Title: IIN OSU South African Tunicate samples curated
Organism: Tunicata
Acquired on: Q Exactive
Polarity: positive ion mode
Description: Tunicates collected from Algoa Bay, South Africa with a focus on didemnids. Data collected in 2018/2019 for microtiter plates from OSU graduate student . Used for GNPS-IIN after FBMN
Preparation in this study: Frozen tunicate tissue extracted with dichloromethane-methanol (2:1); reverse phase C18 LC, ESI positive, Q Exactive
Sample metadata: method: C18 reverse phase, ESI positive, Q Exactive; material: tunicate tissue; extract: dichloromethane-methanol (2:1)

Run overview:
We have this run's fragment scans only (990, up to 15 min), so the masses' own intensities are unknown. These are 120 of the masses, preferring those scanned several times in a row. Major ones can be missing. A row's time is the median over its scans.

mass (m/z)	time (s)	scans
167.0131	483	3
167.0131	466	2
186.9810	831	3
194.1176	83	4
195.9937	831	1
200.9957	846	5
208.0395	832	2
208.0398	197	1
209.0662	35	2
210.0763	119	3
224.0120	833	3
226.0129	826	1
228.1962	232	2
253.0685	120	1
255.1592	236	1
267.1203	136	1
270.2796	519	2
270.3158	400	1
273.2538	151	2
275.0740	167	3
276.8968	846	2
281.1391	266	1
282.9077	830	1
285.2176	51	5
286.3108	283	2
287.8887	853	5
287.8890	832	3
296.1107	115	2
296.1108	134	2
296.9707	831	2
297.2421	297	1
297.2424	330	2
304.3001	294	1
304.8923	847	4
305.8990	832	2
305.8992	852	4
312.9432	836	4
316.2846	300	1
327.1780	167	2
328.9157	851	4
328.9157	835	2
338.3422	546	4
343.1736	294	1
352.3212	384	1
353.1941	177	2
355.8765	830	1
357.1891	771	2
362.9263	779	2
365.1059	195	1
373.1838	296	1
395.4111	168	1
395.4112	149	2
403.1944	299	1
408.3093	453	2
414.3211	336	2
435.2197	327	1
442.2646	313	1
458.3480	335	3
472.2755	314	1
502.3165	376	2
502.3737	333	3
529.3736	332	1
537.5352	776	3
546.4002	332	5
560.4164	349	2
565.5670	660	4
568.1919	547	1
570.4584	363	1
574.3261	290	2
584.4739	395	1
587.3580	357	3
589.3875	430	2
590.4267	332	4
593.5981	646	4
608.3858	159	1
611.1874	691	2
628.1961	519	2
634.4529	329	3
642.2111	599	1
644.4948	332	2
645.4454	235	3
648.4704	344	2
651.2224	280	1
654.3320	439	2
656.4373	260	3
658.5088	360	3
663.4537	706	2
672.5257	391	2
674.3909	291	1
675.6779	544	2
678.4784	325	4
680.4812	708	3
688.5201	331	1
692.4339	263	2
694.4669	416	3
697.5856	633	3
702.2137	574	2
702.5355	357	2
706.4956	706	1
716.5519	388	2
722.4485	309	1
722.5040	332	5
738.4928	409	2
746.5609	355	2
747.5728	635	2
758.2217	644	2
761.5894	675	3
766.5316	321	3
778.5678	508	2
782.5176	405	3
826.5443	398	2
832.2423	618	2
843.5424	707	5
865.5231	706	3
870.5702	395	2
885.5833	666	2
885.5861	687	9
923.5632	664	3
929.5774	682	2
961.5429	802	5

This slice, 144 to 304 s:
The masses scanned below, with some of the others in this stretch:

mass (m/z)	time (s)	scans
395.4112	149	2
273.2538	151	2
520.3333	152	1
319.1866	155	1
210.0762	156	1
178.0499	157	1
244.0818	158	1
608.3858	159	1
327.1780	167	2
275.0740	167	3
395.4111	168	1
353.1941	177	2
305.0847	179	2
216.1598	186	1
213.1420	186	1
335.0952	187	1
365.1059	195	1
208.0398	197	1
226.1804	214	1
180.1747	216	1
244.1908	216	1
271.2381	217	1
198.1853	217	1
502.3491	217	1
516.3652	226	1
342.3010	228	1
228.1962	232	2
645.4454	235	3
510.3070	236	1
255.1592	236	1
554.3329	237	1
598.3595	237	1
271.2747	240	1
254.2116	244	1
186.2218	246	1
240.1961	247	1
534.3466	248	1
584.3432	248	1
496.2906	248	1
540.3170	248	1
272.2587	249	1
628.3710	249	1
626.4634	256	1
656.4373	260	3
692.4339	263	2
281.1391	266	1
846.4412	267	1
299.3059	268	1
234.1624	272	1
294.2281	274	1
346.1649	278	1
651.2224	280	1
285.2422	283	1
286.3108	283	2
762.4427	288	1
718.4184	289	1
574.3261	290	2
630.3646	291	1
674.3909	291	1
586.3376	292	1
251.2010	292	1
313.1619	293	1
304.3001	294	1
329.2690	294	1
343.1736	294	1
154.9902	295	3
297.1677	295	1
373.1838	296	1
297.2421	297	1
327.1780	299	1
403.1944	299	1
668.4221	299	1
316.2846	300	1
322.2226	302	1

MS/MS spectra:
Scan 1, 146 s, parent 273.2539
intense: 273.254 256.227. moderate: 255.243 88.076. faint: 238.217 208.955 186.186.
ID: Ion formula C15H33N2O2+; adduct and structure open. (p = 1.00).
Annotated peaks: 273.254 = C15H33N2O2+ precursor; 256.227 = C15H30NO2+ (NH3 lost); 255.243 = C15H31N2O+ (H2O lost); 238.217 = C15H28NO+ (H2O + NH3 lost); 88.076 = C4H10NO+ (C11H23NO lost)

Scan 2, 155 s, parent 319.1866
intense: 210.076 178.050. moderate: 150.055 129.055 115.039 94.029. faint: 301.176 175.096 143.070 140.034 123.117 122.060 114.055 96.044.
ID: Low-mass fragments fit 129.055 C6H9O3+, 123.117 C9H15+, 115.039 C5H7O3+, 96.044 C5H6NO+, 94.029 C5H4NO+. No confident formula. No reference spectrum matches.

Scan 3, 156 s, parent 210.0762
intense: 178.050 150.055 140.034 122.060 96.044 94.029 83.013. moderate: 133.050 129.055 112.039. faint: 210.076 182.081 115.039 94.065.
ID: Ion formula C10H12NO4+; adduct and structure open. (p = 1.00).
Annotated peaks: 210.076 = C10H12NO4+ precursor; 182.081 = C9H12NO3+ (CO lost); 178.050 = C9H8NO3+ (CH4O lost); 150.055 = C8H8NO2+ (C2H4O2 lost); 140.034 = C6H6NO3+ (C4H6O lost); 133.050 = C5H9O4+ (C5H3N lost); 129.055 = C6H9O3+ (C4H3NO lost); 122.060 = C7H8NO+ (C3H4O3 lost); 115.039 = C5H7O3+ (C5H5NO lost); 112.039 = C5H6NO2+ (C5H6O2 lost); 96.044 = C5H6NO+ (C5H6O3 lost); 94.065 = C6H8N+ (C4H4O4 lost); 94.029 = C5H4NO+ (C5H8O3 lost); 83.013 = C4H3O2+ (C6H9NO2 lost)

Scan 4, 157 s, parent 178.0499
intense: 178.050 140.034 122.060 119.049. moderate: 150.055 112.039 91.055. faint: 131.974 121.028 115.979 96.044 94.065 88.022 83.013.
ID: Ion formula C9H8NO3+; adduct and structure open. (p = 0.99).
Annotated peaks: 178.050 = C9H8NO3+ precursor; 150.055 = C8H8NO2+ (CO lost); 140.034 = C6H6NO3+ (C3H2 lost); 122.060 = C7H8NO+ (C2O2 lost); 119.049 = C8H7O+ (CHNO2 lost); 112.039 = C5H6NO2+ (C4H2O lost); 96.044 = C5H6NO+ (C4H2O2 lost); 91.055 = C7H7+ (C2HNO3 lost); 83.013 = C4H3O2+ (C5H5NO lost)

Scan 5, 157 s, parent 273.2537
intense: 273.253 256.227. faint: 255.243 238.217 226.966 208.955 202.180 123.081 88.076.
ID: Ion formula C15H33N2O2+; adduct and structure open. (p = 1.00).
Annotated peaks: 273.253 = C15H33N2O2+ precursor; 256.227 = C15H30NO2+ (NH3 lost); 255.243 = C15H31N2O+ (H2O lost); 202.180 = C11H24NO2+ (C4H9N lost); 88.076 = C4H10NO+ (C11H23NO lost)

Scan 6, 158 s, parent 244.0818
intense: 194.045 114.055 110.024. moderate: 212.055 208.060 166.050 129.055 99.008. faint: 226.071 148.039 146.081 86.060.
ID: C10H14NO6+; most likely C10H13NO6 as [M+H]+. No structure assigned. (p = 1.00).
Annotated peaks: 226.071 = C10H12NO5+ (H2O lost); 212.055 = C9H10NO5+ (CH4O lost); 208.060 = C10H10NO4+ (2 H2O lost); 194.045 = C9H8NO4+; 166.050 = C8H8NO3+ (C2H6O3 lost); 146.081 = C6H12NO3+ (C4H2O3 lost); 129.055 = C6H9O3+ (C4H5NO3 lost); 114.055 = C5H8NO2+ (C5H6O4 lost); 110.024 = C5H4NO2+ (C5H10O4 lost); 99.008 = C4H3O3+ (C6H11NO3 lost)

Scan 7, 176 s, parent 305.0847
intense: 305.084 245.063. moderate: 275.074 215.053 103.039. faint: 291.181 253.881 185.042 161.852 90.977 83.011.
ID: Tentative composition C10H18NaO9+. (p = 0.62).
Annotated peaks: 305.084 = C10H18NaO9+ precursor; 275.074 = C9H16NaO8+ (CH2O lost); 245.063 = C8H14NaO7+ (C2H4O2 lost); 215.053 = C7H12NaO6+ (C3H6O3 lost); 185.042 = C6H10NaO5+ (C4H8O4 lost); 103.039 = C4H7O3+

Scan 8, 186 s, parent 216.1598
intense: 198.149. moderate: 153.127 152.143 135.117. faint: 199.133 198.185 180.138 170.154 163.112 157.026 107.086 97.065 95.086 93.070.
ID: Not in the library, but it fragments like a known compound (CCCC(C)CC(CN)CC(=O)O) offset by +27.9949 = +CO. Formula C11H21NO3, [M+H]+. The scaffold is a hypothesis.
Annotated peaks: 199.133 = C11H19O3+ (NH3 lost); 198.149 = C11H20NO2+ (H2O lost); 180.138 = C11H18NO+ (2 H2O lost); 170.154 = C10H20NO+ (CH2O2 lost); 163.112 = C11H15O+ (2 H2O + NH3 lost); 153.127 = C10H17O+ (CH5NO2 lost); 152.143 = C10H18N+ (CH2O2 + H2O lost); 135.117 = C10H15+; 107.086 = C8H11+; 97.065 = C6H9O+ (C5H13NO2 lost); 95.086 = C7H11+ (C4H11NO3 lost); 93.070 = C7H9+

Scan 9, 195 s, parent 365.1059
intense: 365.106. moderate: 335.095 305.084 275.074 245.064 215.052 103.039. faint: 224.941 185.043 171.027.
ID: Likely Melibiose, OCC1OC(OCC2OC(O)C(O)C(O)C2O)C(O)C(O)C1O or a close isomer (C12H22O11, [M+Na]+). (p = 0.75).
Structure candidates for C12H22O11 [M+Na]+, most likely first: Melibiose, OCC1OC(OCC2OC(O)C(O)C(O)C2O)C(O)C(O)C1O: 0.16; CC(=O)OCOCOCOCOCOCOCOCOC(C)=O: 0.09; something else: 0.75
Annotated peaks: 365.106 = C12H22NaO11+ precursor; 335.095 = C11H20NaO10+ (CH2O lost); 305.084 = C10H18NaO9+ (C2H4O2 lost); 275.074 = C9H16NaO8+ (C3H6O3 lost); 245.064 = C8H14NaO7+ (C4H8O4 lost); 215.052 = C7H12NaO6+ (C5H10O5 lost); 185.043 = C6H10NaO5+ (C6H12O6 lost); 171.027 = C5H8NaO5+ (C7H14O6 lost); 103.039 = C4H7O3+

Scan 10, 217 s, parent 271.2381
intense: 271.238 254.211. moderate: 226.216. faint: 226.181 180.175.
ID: C15H31N2O2+; most likely C15H30N2O2 as [M+H]+. No structure assigned. (p = 0.91).
Annotated peaks: 271.238 = C15H31N2O2+ precursor; 254.211 = C15H28NO2+ (NH3 lost); 226.216 = C14H28NO+ (CH3NO lost); 226.181 = C13H24NO2+ (C2H7N lost)

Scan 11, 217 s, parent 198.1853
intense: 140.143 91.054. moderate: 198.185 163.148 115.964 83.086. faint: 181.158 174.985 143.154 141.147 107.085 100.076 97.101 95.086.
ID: Ion formula C12H24NO+; adduct and structure open. A better scan would help confirm this. (p = 0.92).
Structure candidates for C12H23NO [M+H]+, most likely first: 1-[1-(aminomethyl)cyclobutyl]-5-methylhexan-2-one, CC(C)CCC(=O)CC1(CN)CCC1: 0.11; 2-(1,3,3-trimethyl-2-oxabicyclo[2.2.2]octan-6-yl)ethanamine, CC1(C)OC2(C)CCC1CC2CCN: 0.03; something else: 0.86
Annotated peaks: 198.185 = C12H24NO+ precursor; 181.158 = C12H21O+ (NH3 lost); 163.148 = C12H19+ (H2O + NH3 lost); 140.143 = C9H18N+ (C3H6O lost); 107.085 = C8H11+; 100.076 = C5H10NO+ (C7H14 lost); 97.101 = C7H13+ (C5H11NO lost); 95.086 = C7H11+ (C5H13NO lost); 91.054 = C7H7+; 83.086 = C6H11+ (C6H13NO lost)

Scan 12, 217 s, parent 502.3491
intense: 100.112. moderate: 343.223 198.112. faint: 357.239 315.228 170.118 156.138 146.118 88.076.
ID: C25H48N3O7+; most likely C25H47N3O7 as [M+H]+. No structure assigned. (p = 0.91).
Annotated peaks: 357.239 = C18H33N2O5+ (C7H15NO2 lost); 343.223 = C17H31N2O5+ (C8H17NO2 lost); 198.112 = C10H16NO3+; 170.118 = C9H16NO2+; 100.112 = C6H14N+; 88.076 = C4H10NO+

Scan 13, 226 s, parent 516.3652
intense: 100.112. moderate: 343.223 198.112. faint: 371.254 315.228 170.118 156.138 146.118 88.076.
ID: Low-mass fragments fit 100.112 C6H14N+. Ranked ion formulas (unconfirmed): C26H50N3O7+, score 0.48. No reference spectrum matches.

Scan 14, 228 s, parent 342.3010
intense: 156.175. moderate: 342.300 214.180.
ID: Ion formula C20H40NO3+; adduct and structure open. (p = 0.92).
Structure candidates for C20H39NO3 [M+H]+, most likely first: 2-[[(Z)-2-hydroxyoct-1-enyl]-dipentylazaniumyl]acetate, CCCCCCC(O)=C[N+](CCCCC)(CCCCC)CC(=O)[O-]: 0.14; 2-[[(Z)-2-hydroxyoct-2-enyl]-dipentylazaniumyl]acetate, CCCCCC=C(O)C[N+](CCCCC)(CCCCC)CC(=O)[O-]: 0.09; CCCCCCC(O)=C[N+](CCCC)(CCCC)CC(C)C(=O)[O-]: 0.06; something else: 0.71
Annotated peaks: 342.300 = C20H40NO3+ precursor; 214.180 = C12H24NO2+ (C8H16O lost); 156.175 = C10H22N+ (C10H18O3 lost)

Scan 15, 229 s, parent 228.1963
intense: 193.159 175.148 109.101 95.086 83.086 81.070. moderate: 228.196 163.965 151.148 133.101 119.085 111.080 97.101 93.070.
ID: Ion formula C13H26NO2+; adduct and structure open. (p = 1.00).
Annotated peaks: 228.196 = C13H26NO2+ precursor; 193.159 = C13H21O+ (H2O + NH3 lost); 175.148 = C13H19+ (2 H2O + NH3 lost); 151.148 = C11H19+ (C2H7NO2 lost); 133.101 = C10H13+; 119.085 = C9H11+; 111.080 = C7H11O+ (C6H15NO lost); 109.101 = C8H13+ (C5H13NO2 lost); 97.101 = C7H13+ (C6H13NO2 lost); 95.086 = C7H11+ (C6H15NO2 lost); 93.070 = C7H9+; 83.086 = C6H11+ (C7H15NO2 lost); 81.070 = C6H9+ (C7H17NO2 lost)

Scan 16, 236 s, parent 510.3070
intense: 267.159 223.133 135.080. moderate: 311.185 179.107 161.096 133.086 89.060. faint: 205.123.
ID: C27H44NO8+; most likely C27H40O8 as [M+NH4]+. No structure assigned. (p = 0.98).
Structure candidates for C27H40O8 [M+NH4]+, most likely first: CC(C)(c1ccc(OCCOCCOCCO)cc1)c1ccc(OCCOCCOCCO)cc1: 0.25; CC(C)(c1ccc(OCCOCCO)cc1)c1ccc(OCCOCCOCCOCCO)cc1 (in silico): 0.08; CCC(c1ccc(OCCOCCOCCO)cc1)c1ccc(OCCOCCOCCO)cc1: 0.04; something else: 0.63
Annotated peaks: 311.185 = C17H27O5+ (C10H17NO3 lost); 267.159 = C15H23O4+; 223.133 = C13H19O3+; 179.107 = C11H15O2+; 161.096 = C11H13O+; 135.080 = C9H11O+

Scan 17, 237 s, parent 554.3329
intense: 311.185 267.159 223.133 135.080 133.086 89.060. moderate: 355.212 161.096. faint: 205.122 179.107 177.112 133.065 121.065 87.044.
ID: C29H48NO9+; most likely C29H44O9 as [M+NH4]+. No structure assigned. (p = 0.98).
Structure candidates for C29H44O9 [M+NH4]+, most likely first: CC(C)(c1ccc(OCCOCCOCCO)cc1)c1ccc(OCCOCCOCCOCCO)cc1 (in silico): 0.16; CC(C)(c1ccc(OCCOCCOCCO)cc1)c1ccc(OCCOCCOCCO)c(CCO)c1: 0.06; something else: 0.78
Annotated peaks: 355.212 = C19H31O6+ (C10H17NO3 lost); 311.185 = C17H27O5+; 267.159 = C15H23O4+; 223.133 = C13H19O3+; 205.122 = C13H17O2+; 179.107 = C11H15O2+; 161.096 = C11H13O+; 135.080 = C9H11O+; 133.086 = C6H13O3+; 89.060 = C4H9O2+

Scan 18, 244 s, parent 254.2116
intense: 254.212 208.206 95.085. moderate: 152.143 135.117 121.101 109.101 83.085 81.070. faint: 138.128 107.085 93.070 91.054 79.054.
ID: Ion formula C15H28NO2+; adduct and structure open. (p = 0.99).
Annotated peaks: 254.212 = C15H28NO2+ precursor; 208.206 = C14H26N+ (CH2O2 lost); 152.143 = C10H18N+ (C5H10O2 lost); 138.128 = C9H16N+ (C6H12O2 lost); 135.117 = C10H15+ (C5H13NO2 lost); 121.101 = C9H13+ (C6H15NO2 lost); 109.101 = C8H13+ (C7H15NO2 lost); 107.085 = C8H11+ (C7H17NO2 lost); 95.085 = C7H11+ (C8H17NO2 lost); 93.070 = C7H9+ (C8H19NO2 lost); 91.054 = C7H7+; 83.085 = C6H11+ (C9H17NO2 lost); 81.070 = C6H9+ (C9H19NO2 lost); 79.054 = C6H7+ (C9H21NO2 lost)

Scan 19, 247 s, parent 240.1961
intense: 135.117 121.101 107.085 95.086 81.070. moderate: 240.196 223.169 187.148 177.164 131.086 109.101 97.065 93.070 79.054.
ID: Ion formula C14H26NO2+; adduct and structure open. (p = 0.99).
Annotated peaks: 240.196 = C14H26NO2+ precursor; 223.169 = C14H23O2+ (NH3 lost); 187.148 = C14H19+ (2 H2O + NH3 lost); 177.164 = C13H21+ (CH5NO2 lost); 135.117 = C10H15+ (C4H11NO2 lost); 131.086 = C10H11+; 121.101 = C9H13+ (C5H13NO2 lost); 109.101 = C8H13+ (C6H13NO2 lost); 107.085 = C8H11+ (C6H15NO2 lost); 97.065 = C6H9O+ (C8H17NO lost); 95.086 = C7H11+ (C7H15NO2 lost); 93.070 = C7H9+ (C7H17NO2 lost); 81.070 = C6H9+ (C8H17NO2 lost); 79.054 = C6H7+ (C8H19NO2 lost)

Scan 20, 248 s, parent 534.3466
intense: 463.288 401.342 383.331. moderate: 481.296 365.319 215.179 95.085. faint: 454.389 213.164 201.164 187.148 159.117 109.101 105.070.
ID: C27H52NO7S+; most likely C27H48O7S as [M+NH4]+. No structure assigned. (p = 0.97).
Structure candidates for C27H48O7S [M+NH4]+, most likely first: CC(CCCC(C)C1CCC2C3C(O)CC4CC(O)CCC4(C)C3CC(O)C12C)COS(=O)(=O)O (in silico): 0.13; something else: 0.87
Annotated peaks: 481.296 = C27H45O5S+ (2 H2O + NH3 lost); 463.288 = C27H43O4S+; 454.389 = C27H52NO4+ (SO3 lost); 215.179 = C16H23+; 213.164 = C16H21+; 201.164 = C15H21+; 187.148 = C14H19+; 159.117 = C12H15+; 109.101 = C8H13+; 105.070 = C8H9+; 95.085 = C7H11+

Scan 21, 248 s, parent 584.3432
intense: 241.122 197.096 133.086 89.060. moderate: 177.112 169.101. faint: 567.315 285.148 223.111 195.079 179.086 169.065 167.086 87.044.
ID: Tentative composition C30H50NO10+. (p = 0.51).
Annotated peaks: 567.315 = C30H47O10+ (NH3 lost); 285.148 = C18H21O3+; 241.122 = C16H17O2+; 223.111 = C16H15O+; 197.096 = C14H13O+; 179.086 = C14H11+; 177.112 = C8H17O4+; 169.101 = C13H13+; 167.086 = C13H11+; 133.086 = C6H13O3+; 89.060 = C4H9O2+; 87.044 = C4H7O2+

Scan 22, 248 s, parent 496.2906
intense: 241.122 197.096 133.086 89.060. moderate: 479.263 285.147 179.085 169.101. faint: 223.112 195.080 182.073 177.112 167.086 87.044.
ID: C26H42NO8+; most likely C26H38O8 as [M+NH4]+. No structure assigned. (p = 0.95).
Structure candidates for C26H38O8 [M+NH4]+, most likely first: OCCOCCOCCOCCOCCOCCOCCOc1ccccc1-c1ccccc1 (in silico): 0.09; OCCOCCOCCOCCOCCOCCOCCOc1ccc(-c2ccccc2)cc1 (in silico): 0.05; something else: 0.86
Annotated peaks: 479.263 = C26H39O8+ (NH3 lost); 241.122 = C16H17O2+; 223.112 = C16H15O+; 197.096 = C14H13O+; 195.080 = C14H11O+; 179.085 = C14H11+; 177.112 = C8H17O4+; 169.101 = C13H13+; 133.086 = C6H13O3+; 89.060 = C4H9O2+; 87.044 = C4H7O2+

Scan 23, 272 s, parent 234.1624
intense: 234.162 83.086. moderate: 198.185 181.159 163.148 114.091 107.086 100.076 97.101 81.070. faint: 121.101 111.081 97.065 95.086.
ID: [M+H]+ of C12H24ClNO; a weak lead is 12-chlorododecanamide, NC(=O)CCCCCCCCCCCCl or something close to it. (p = 0.68).
Annotated peaks: 234.162 = C12H25ClNO+ precursor; 198.185 = C12H24NO+ (HCl lost); 121.101 = C9H13+; 114.091 = C6H12NO+ (C6H13Cl lost); 111.081 = C7H11O+; 107.086 = C8H11+; 100.076 = C5H10NO+ (C7H15Cl lost); 97.101 = C7H13+ (C5H12ClNO lost); 97.065 = C6H9O+; 95.086 = C7H11+; 83.086 = C6H11+ (C6H14ClNO lost); 81.070 = C6H9+

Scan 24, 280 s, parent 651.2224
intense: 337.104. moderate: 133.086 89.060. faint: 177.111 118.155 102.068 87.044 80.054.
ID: Tentative composition C36H36NaO10+. (p = 0.83).
Annotated peaks: 337.104 = C18H18NaO5+; 87.044 = C4H7O2+

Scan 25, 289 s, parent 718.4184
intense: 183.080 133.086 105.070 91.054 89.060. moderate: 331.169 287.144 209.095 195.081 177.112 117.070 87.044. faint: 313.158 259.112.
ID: Low-mass fragments fit 133.086 C6H13O3+, 117.070 C9H9+, 105.070 C8H9+, 91.054 C7H7+, 89.060 C4H9O2+, 87.044 C4H7O2+. Often a marker: 133.086 (polyethylene glycol unit), 91.054 (benzyl or tropylium), 89.060 (polyethylene glycol unit); isomers are possible. Ranked ion formulas (unconfirmed): C39H60NO11+, score 0.21. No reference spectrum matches.

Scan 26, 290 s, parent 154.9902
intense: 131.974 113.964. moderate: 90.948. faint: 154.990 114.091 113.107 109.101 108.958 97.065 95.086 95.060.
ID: Probably not a sample metabolite as such: iron adduct ion, FeC4H7N2O+. (p = 0.92)

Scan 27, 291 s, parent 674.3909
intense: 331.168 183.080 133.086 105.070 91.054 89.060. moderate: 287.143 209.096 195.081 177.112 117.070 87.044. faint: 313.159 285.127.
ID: Ranked ion formulas (unconfirmed): C37H56NO10+, score 0.55. Top candidate: [M+NH4]+ of C37H52O10. If C37H56NO10+: assigned ions: 331.168 C23H23O2+, 313.159 C23H21O+, 287.143 C21H19O+, 285.127 C21H17O+, 209.096 C15H13O+, 195.081 C14H11O+, 183.080 C13H11O+, 117.070 C9H9+, 105.070 C8H9+, 91.054 C7H7+, 87.044 C4H7O2+. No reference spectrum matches.

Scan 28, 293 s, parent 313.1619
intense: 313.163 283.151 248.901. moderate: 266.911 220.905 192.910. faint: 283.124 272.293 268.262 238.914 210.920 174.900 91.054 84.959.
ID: Precursor loses CH2O to 283.151. Low-mass fragments fit 91.054 C7H7+. No confident formula. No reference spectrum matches.

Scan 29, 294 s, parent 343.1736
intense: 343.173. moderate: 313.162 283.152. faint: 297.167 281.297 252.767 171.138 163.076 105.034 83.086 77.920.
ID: Precursor loses CH2O to 313.162, C2H4O2 to 283.152. Low-mass fragments fit 171.138 C10H19O2+, 83.086 C6H11+. Ranked ion formulas (unconfirmed): C21H27O2S+, score 0.45; C15H28NaO7+, score 0.18. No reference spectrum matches.

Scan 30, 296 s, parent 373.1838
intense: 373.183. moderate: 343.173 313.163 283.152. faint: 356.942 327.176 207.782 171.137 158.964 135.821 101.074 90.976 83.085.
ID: C16H30NaO8+; most likely C16H30O8 as [M+Na]+. No structure assigned. (p = 0.81).
Annotated peaks: 373.183 = C16H30NaO8+ precursor; 343.173 = C15H28NaO7+ (CH2O lost); 313.163 = C14H26NaO6+ (C2H4O2 lost); 283.152 = C13H24NaO5+ (C3H6O3 lost); 171.137 = C10H19O2+; 83.085 = C6H11+

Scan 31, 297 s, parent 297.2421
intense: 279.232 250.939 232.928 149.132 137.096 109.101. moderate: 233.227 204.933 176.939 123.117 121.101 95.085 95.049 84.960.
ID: Ion formula C18H33O3+; adduct and structure open. (p = 0.99).
Annotated peaks: 279.232 = C18H31O2+ (H2O lost); 233.227 = C17H29+ (CH2O2 + H2O lost); 149.132 = C11H17+ (C7H16O3 lost); 137.096 = C9H13O+ (C9H20O2 lost); 123.117 = C9H15+ (C9H18O3 lost); 121.101 = C9H13+ (C9H20O3 lost); 109.101 = C8H13+ (C10H20O3 lost); 95.085 = C7H11+; 95.049 = C6H7O+

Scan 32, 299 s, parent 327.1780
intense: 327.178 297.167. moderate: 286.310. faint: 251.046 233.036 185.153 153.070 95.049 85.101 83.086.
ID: C15H28NaO6+; most likely C15H28O6 as [M+Na]+. No structure assigned. This ion alone may not settle the call. (p = 0.91).
Annotated peaks: 327.178 = C15H28NaO6+ precursor; 297.167 = C14H26NaO5+ (CH2O lost); 83.086 = C6H11+

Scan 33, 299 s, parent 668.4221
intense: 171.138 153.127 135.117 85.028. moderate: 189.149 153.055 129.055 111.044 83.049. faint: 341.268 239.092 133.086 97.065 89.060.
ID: C32H62NO13+; most likely C32H58O13 as [M+NH4]+. No structure assigned. (p = 0.96).
Structure candidates for C32H58O13 [M+NH4]+, most likely first: Rha-Rha-C10-C10, CCCCCCCC(CC(=O)O)OC(=O)CC(CCCCCCC)OC1OC(C)C(O)C(O)C1OC1OC(C)C(O)C(O)C1O: 0.33; CCCCCCCC(CC(=O)O)OC(=O)CC(CCCCCCC)OC1OC(C)C(O)C(OC2OC(C)C(O)C(O)C2O)C1O: 0.06; something else: 0.61
Annotated peaks: 341.268 = C20H37O4+; 239.092 = C12H15O5+; 189.149 = C10H21O3+; 171.138 = C10H19O2+; 153.127 = C10H17O+; 153.055 = C8H9O3+; 135.117 = C10H15+; 133.086 = C6H13O3+; 129.055 = C6H9O3+; 111.044 = C6H7O2+; 97.065 = C6H9O+; 89.060 = C4H9O2+; 85.028 = C4H5O2+; 83.049 = C5H7O+

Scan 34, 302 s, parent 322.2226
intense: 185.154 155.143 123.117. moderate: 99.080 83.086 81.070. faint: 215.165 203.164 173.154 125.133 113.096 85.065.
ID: Appears at about the same time as scan 32, and the two masses fit one molecule, C15H28O6, as [M+Na]+ there and [M+NH4]+ here. So this ion is probably C15H32NO6+.
Structure candidates for C15H28O6 [M+NH4]+, most likely first: 9-(acetyloxymethoxy)nonoxymethyl acetate, CC(=O)OCOCCCCCCCCCOCOC(C)=O: 0.16; something else: 0.84
Annotated peaks: 215.165 = C12H23O3+ (C3H9NO3 lost); 185.154 = C11H21O2+ (C4H11NO4 lost); 173.154 = C10H21O2+ (C5H11NO4 lost); 155.143 = C10H19O+ (C5H13NO5 lost); 125.133 = C9H17+ (C6H15NO6 lost); 123.117 = C9H15+; 113.096 = C7H13O+; 99.080 = C6H11O+; 83.086 = C6H11+; 81.070 = C6H9+

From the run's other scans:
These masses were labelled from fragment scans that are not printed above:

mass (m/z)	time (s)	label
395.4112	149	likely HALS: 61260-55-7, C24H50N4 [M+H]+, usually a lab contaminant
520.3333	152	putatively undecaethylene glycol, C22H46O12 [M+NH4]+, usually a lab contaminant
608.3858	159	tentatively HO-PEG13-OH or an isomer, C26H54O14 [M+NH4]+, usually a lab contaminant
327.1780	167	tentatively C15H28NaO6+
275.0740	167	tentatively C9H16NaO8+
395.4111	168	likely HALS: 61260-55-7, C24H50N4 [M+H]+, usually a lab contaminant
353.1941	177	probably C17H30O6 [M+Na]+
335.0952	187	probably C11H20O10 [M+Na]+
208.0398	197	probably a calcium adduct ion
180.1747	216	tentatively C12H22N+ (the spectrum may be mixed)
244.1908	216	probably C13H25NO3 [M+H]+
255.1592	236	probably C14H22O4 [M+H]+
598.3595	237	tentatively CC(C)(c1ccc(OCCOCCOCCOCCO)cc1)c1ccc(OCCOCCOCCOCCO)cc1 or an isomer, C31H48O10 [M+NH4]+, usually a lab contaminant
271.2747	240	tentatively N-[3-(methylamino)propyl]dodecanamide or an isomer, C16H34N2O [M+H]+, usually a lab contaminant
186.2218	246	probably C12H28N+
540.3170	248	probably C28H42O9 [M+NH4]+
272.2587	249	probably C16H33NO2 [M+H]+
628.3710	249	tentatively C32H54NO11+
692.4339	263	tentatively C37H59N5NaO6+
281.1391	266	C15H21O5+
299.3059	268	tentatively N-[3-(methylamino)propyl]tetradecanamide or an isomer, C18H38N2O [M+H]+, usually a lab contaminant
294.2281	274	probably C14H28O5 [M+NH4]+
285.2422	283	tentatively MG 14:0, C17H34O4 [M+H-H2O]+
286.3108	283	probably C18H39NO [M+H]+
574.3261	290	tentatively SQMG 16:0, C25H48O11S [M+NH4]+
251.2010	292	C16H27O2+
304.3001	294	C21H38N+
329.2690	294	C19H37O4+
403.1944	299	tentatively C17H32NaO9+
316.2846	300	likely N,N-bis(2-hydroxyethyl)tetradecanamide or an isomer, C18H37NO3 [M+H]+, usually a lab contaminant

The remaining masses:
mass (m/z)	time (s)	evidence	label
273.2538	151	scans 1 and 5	C15H33N2O2+
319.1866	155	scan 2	not assigned
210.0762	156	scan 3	C10H12NO4+
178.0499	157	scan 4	C9H8NO3+
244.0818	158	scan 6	probably C10H13NO6 [M+H]+
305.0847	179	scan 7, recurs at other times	tentatively C10H18NaO9+ (perhaps background, or a peak's tail)
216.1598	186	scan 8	probably C11H21NO3 [M+H]+
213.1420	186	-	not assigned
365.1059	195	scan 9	likely Melibiose or an isomer, C12H22O11 [M+Na]+
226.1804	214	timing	probably [M+H-H2O]+ of the molecule that gives 244.1908 (C13H25NO3)
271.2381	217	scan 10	probably C15H30N2O2 [M+H]+
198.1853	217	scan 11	probably C12H24NO+
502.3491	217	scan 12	probably C25H47N3O7 [M+H]+
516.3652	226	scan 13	not assigned
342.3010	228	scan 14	C20H40NO3+
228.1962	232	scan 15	C13H26NO2+
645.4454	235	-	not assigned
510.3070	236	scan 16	probably C27H40O8 [M+NH4]+
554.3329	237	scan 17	probably C29H44O9 [M+NH4]+
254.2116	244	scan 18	C15H28NO2+
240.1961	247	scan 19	C14H26NO2+
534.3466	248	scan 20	probably C27H48O7S [M+NH4]+
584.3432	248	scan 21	tentatively C30H50NO10+
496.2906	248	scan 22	probably C26H38O8 [M+NH4]+
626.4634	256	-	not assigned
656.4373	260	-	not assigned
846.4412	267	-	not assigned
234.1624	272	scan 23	tentatively 12-chlorododecanamide or an isomer, C12H24ClNO [M+H]+
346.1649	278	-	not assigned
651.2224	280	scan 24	tentatively C36H36NaO10+
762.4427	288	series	probably an ethoxylated polymer, one of a series 44.026 Da apart in neutral mass
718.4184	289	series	probably an ethoxylated polymer, one of a series 44.026 Da apart in neutral mass
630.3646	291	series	probably an ethoxylated polymer, one of a series 44.026 Da apart in neutral mass
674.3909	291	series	probably an ethoxylated polymer, one of a series 44.026 Da apart in neutral mass
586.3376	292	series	probably an ethoxylated polymer, one of a series 44.026 Da apart in neutral mass
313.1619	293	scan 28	not assigned
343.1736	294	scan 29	not assigned
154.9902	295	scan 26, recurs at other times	probably an iron adduct ion (perhaps background, or a peak's tail)
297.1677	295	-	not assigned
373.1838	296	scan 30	probably C16H30O8 [M+Na]+
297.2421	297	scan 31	C18H33O3+
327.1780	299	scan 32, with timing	probably [M+Na]+ of the molecule that gives 322.2226 (C15H28O6)
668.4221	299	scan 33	probably C32H58O13 [M+NH4]+
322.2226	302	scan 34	probably C15H28O6 [M+NH4]+

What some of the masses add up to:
- At 216 s, 2 masses probably come from one molecule, C13H25NO3: 244.1908 [M+H]+ and 226.1804 [M+H-H2O]+.
- At 302 s, 2 masses probably come from one molecule, C15H28O6: 322.2226 [M+NH4]+ and 327.1780 [M+Na]+.